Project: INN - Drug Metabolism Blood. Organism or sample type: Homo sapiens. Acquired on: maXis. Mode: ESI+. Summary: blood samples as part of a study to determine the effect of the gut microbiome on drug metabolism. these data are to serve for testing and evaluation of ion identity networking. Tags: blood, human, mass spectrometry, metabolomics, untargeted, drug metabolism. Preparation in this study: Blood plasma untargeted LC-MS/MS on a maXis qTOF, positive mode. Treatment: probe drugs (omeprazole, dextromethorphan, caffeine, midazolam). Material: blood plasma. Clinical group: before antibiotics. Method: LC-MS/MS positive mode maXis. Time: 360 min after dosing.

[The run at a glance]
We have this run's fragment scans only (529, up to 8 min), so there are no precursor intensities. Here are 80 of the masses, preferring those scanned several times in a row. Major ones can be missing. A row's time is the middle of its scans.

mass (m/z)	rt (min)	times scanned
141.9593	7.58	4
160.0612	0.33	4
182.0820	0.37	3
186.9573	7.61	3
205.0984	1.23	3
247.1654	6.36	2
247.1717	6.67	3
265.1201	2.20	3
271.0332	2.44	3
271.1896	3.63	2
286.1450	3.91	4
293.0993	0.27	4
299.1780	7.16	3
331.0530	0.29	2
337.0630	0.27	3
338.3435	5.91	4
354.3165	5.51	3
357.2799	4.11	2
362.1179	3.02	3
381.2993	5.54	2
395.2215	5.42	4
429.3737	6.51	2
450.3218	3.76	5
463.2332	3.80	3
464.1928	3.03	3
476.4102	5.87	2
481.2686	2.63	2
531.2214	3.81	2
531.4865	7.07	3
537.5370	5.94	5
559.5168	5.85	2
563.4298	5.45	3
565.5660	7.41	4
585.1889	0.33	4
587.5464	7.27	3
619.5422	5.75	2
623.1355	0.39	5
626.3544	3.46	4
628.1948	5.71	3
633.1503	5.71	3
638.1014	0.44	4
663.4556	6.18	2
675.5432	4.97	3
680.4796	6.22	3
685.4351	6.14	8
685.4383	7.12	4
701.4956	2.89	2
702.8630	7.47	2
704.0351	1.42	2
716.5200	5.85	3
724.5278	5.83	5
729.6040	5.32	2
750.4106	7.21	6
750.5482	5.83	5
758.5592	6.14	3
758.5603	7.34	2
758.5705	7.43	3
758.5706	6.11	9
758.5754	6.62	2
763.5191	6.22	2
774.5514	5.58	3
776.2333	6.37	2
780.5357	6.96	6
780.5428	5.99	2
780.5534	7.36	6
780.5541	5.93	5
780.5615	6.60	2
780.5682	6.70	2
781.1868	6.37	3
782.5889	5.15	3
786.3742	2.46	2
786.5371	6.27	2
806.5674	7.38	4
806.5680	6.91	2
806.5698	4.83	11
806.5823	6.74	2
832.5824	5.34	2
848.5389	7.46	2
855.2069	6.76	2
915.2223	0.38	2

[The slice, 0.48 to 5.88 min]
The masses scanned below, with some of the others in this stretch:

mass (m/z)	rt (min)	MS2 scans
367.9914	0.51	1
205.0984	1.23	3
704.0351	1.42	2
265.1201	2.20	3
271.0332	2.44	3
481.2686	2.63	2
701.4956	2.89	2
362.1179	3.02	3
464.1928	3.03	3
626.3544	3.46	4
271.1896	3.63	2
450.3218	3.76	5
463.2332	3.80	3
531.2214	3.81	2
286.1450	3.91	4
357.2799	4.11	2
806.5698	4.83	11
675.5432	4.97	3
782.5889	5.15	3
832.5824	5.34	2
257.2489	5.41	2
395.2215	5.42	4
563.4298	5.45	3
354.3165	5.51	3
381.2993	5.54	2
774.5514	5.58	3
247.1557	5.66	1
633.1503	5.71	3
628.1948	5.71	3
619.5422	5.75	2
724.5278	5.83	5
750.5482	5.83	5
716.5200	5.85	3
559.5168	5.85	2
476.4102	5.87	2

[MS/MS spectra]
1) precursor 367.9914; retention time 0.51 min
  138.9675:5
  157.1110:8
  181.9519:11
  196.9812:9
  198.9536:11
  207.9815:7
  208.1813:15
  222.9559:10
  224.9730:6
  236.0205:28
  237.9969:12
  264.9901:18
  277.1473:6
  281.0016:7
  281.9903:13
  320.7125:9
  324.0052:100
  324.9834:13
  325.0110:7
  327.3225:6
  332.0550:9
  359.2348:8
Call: Mass differences fit HNCO to 324.9834, C3H2O3 to 281.9903. Ranked ion formulas (unconfirmed): C10H10NO12S+ 0.08. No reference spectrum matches.

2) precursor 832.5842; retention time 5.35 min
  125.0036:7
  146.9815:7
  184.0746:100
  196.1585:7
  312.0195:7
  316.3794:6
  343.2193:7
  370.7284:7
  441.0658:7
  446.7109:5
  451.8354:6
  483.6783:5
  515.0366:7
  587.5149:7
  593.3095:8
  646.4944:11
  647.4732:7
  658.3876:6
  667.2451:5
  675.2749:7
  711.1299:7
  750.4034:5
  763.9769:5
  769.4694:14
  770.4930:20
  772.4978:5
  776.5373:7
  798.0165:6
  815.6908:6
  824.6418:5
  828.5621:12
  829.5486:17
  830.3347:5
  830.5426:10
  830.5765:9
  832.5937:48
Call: Likely formula C48H82NO8P ([M+H]+, ion C48H83NO8P+). Class: Glycerophospholipids.
Peak formulas, by exact mass:
  646.4944 = C39H69NO4P+
  832.5937 = precursor

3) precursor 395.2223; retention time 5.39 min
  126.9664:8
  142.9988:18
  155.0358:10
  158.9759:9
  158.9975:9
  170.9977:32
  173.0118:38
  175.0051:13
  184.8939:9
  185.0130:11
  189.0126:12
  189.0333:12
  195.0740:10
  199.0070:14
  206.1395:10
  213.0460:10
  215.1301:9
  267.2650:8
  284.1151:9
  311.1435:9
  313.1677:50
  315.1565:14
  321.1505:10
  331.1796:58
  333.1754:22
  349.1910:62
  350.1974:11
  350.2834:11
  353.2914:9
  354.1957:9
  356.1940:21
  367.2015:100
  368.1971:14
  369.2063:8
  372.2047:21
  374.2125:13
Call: Ranked ion formulas (unconfirmed): C17H35N2O6S+ 0.11. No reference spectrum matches.

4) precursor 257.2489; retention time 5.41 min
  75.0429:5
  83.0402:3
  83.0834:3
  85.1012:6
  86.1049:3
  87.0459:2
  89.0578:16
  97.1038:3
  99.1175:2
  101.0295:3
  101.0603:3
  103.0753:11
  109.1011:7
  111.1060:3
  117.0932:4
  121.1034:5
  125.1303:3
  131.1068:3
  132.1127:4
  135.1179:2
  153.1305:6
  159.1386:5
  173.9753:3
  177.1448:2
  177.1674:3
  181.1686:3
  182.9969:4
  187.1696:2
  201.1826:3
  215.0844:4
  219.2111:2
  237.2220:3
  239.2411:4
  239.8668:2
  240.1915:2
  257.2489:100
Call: Ion formula probably C16H33O2+.

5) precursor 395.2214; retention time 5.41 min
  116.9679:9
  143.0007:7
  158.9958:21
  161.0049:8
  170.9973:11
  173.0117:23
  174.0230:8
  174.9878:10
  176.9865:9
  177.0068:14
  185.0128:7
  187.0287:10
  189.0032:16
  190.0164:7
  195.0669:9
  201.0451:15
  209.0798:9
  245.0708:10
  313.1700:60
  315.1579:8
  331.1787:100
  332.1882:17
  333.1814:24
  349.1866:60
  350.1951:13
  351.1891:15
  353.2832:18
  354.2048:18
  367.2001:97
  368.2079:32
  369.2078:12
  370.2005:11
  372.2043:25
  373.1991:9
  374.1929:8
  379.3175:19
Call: Likely iron adduct ion: FeC17H38N3O2Na+.

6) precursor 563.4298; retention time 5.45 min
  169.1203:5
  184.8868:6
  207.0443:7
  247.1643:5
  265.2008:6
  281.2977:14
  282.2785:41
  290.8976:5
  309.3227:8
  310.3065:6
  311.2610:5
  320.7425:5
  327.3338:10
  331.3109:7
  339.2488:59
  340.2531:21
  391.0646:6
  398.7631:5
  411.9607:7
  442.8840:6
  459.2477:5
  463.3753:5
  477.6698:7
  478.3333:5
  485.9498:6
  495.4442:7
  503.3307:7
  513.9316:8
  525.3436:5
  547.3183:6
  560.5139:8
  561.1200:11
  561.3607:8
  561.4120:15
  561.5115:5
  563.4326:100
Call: Ion formula probably C32H60NaO6+. This scan alone may not settle the call.

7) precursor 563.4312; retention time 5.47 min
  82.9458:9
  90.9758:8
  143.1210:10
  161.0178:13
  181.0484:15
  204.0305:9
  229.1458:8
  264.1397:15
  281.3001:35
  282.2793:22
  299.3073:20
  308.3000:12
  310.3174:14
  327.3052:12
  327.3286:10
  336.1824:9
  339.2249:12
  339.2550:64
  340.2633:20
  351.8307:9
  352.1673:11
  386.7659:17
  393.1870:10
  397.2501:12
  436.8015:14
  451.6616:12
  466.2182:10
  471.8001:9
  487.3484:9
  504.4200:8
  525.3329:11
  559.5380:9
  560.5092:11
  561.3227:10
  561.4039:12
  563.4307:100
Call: Ion formula probably C32H60NaO6+. This scan alone may not settle the call. Some main peaks are unassigned, so the spectrum may be mixed.

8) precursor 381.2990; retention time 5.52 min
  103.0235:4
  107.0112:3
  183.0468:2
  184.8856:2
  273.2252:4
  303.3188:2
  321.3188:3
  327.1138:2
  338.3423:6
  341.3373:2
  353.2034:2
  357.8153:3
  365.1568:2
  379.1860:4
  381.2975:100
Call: Ion formula C21H42NaO4+; adduct and structure open. Another ion of the same compound would help confirm this.

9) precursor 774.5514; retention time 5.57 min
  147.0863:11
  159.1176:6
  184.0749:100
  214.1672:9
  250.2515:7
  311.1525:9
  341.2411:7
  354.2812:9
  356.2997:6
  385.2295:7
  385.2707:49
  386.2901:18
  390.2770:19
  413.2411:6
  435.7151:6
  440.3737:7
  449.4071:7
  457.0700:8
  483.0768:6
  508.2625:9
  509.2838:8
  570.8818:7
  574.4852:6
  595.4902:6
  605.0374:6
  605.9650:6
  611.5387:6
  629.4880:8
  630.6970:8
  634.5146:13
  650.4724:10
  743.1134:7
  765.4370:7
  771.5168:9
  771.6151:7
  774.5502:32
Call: Ion formula probably C45H77NO7P+. This scan alone may not settle the call.
Peak formulas, by exact mass:
  159.1176 = C12H15+
  250.2515 = C17H32N+
  354.2812 = C24H36NO+
  440.3737 = C26H50NO4+
  449.4071 = C26H58O3P+
  574.4852 = C36H64NO4+
  774.5502 = precursor

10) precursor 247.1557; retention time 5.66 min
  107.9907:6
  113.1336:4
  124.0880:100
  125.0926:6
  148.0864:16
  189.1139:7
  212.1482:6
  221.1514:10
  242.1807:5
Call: Ranked ion formulas (unconfirmed): C13H19N4O+ 0.47; C12H23O5+ 0.18. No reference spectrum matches.

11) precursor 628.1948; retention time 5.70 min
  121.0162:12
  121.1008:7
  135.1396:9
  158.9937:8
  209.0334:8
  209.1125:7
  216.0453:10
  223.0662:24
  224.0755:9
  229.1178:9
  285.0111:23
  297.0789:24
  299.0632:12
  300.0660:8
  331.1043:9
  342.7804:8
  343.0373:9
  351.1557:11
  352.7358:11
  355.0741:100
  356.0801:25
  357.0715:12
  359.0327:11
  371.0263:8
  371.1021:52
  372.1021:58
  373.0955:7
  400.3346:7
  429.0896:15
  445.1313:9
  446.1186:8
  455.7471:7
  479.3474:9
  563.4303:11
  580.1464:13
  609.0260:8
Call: Ion formula probably C27H34NO16+. This scan alone may not settle the call.
Peak formulas, by exact mass:
  121.1008 = C9H13+
  158.9937 = C5H3O6+
  224.0755 = C7H14NO7+
  299.0632 = C9H15O11+
  300.0660 = C19H10NO3+
  331.1043 = C14H19O9+
  351.1557 = C22H23O4+
  371.0263 = C14H11O12+
  429.0896 = C14H21O15+

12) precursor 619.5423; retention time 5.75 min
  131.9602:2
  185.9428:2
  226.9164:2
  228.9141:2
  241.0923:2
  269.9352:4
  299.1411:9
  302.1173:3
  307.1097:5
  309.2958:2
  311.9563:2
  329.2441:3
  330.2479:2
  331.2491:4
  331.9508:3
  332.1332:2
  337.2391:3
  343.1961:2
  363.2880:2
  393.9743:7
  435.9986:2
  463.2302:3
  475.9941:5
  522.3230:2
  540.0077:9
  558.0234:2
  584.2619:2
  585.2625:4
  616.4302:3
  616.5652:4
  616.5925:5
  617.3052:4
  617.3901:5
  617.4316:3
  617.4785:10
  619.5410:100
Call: Likely inorganic or metal-containing ion. This scan alone may not settle the call.

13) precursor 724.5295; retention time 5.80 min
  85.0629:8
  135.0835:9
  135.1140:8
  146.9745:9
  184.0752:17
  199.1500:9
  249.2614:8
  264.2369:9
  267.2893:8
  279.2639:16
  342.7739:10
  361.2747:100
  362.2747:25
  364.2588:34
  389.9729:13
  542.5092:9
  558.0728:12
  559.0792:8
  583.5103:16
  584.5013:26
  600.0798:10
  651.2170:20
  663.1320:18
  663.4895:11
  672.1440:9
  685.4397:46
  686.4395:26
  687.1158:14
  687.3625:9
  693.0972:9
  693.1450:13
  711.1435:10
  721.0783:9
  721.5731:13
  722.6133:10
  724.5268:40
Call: Ion formula probably C41H75NO7P+.

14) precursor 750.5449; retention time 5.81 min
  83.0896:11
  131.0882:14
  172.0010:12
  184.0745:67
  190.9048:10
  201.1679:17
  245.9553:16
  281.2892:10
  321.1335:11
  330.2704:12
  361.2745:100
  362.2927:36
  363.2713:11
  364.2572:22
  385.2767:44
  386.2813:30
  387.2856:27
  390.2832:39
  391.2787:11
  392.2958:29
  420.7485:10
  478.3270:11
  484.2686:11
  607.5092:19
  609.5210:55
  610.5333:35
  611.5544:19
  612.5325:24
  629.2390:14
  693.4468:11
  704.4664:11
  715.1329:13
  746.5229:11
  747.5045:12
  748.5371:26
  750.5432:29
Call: Ion formula probably C43H77NO7P+.
Peak formulas, by exact mass:
  361.2745 = C23H37O3+
  364.2572 = C18H39NO4P+
  478.3270 = C24H49NO6P+
  610.5333 = C37H73NO3P+

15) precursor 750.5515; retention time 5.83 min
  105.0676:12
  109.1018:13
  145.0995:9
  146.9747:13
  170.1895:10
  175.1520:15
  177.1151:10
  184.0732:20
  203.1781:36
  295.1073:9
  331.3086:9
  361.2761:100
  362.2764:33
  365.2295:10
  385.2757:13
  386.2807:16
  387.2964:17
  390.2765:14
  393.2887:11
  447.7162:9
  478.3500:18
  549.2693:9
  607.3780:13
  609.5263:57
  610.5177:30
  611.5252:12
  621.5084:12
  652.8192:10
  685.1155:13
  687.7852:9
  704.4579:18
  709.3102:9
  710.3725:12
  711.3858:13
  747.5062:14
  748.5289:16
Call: Ion formula probably C43H77NO7P+. This scan alone may not settle the call.
Peak formulas, by exact mass:
  109.1018 = C8H13+
  145.0995 = C11H13+
  170.1895 = C11H24N+
  184.0732 = C5H15NO4P+
  203.1781 = C15H23+
  295.1073 = C15H20O4P+
  361.2761 = C23H37O3+
  607.3780 = C34H56O7P+
  609.5263 = C41H69O3+

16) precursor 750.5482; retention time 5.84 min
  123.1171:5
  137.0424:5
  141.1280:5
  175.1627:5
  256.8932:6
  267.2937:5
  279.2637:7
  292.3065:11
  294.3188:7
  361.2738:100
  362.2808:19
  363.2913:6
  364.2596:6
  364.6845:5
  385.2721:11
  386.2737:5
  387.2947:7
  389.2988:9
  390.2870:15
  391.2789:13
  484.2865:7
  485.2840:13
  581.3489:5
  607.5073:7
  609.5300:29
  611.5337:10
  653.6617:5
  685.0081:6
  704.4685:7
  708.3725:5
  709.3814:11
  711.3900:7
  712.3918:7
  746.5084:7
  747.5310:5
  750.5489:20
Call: Likely formula C43H76NO7P ([M+H]+, ion C43H77NO7P+). Class: Glycerophospholipids.
Peak formulas, by exact mass:
  123.1171 = C9H15+
  141.1280 = C9H17O+
  294.3188 = C20H40N+
  361.2738 = C23H37O3+
  363.2913 = C23H39O3+
  484.2865 = C25H43NO6P+
  609.5300 = C41H69O3+
  750.5489 = precursor

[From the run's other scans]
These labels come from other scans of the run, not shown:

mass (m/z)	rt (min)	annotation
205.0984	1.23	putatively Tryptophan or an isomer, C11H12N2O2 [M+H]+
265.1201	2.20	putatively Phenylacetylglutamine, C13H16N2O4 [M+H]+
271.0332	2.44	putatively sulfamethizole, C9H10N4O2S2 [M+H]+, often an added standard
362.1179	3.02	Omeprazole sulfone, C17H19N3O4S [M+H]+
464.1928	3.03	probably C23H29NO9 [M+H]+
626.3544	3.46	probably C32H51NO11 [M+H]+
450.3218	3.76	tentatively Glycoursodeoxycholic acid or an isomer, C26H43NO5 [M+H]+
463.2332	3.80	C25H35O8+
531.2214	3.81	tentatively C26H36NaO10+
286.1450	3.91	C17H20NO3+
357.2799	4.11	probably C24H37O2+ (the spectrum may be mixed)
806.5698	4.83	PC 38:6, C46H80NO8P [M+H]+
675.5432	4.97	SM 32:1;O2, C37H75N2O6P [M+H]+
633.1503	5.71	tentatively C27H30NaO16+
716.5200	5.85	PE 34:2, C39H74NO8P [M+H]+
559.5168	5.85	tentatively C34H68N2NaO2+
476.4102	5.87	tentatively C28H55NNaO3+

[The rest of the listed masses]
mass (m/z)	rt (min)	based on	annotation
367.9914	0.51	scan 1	unknown
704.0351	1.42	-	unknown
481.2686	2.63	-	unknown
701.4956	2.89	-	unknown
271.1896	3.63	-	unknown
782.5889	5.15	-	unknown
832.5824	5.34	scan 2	probably C48H82NO8P [M+H]+
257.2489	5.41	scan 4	tentatively C16H33O2+
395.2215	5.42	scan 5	probably an iron adduct ion
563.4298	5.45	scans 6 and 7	tentatively C32H60NaO6+
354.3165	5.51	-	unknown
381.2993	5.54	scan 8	probably C21H42NaO4+
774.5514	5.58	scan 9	tentatively C45H77NO7P+
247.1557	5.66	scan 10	unknown
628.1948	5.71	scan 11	tentatively C27H34NO16+
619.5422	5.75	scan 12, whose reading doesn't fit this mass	unknown
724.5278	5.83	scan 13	tentatively C41H75NO7P+
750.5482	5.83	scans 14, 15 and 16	probably C43H76NO7P [M+H]+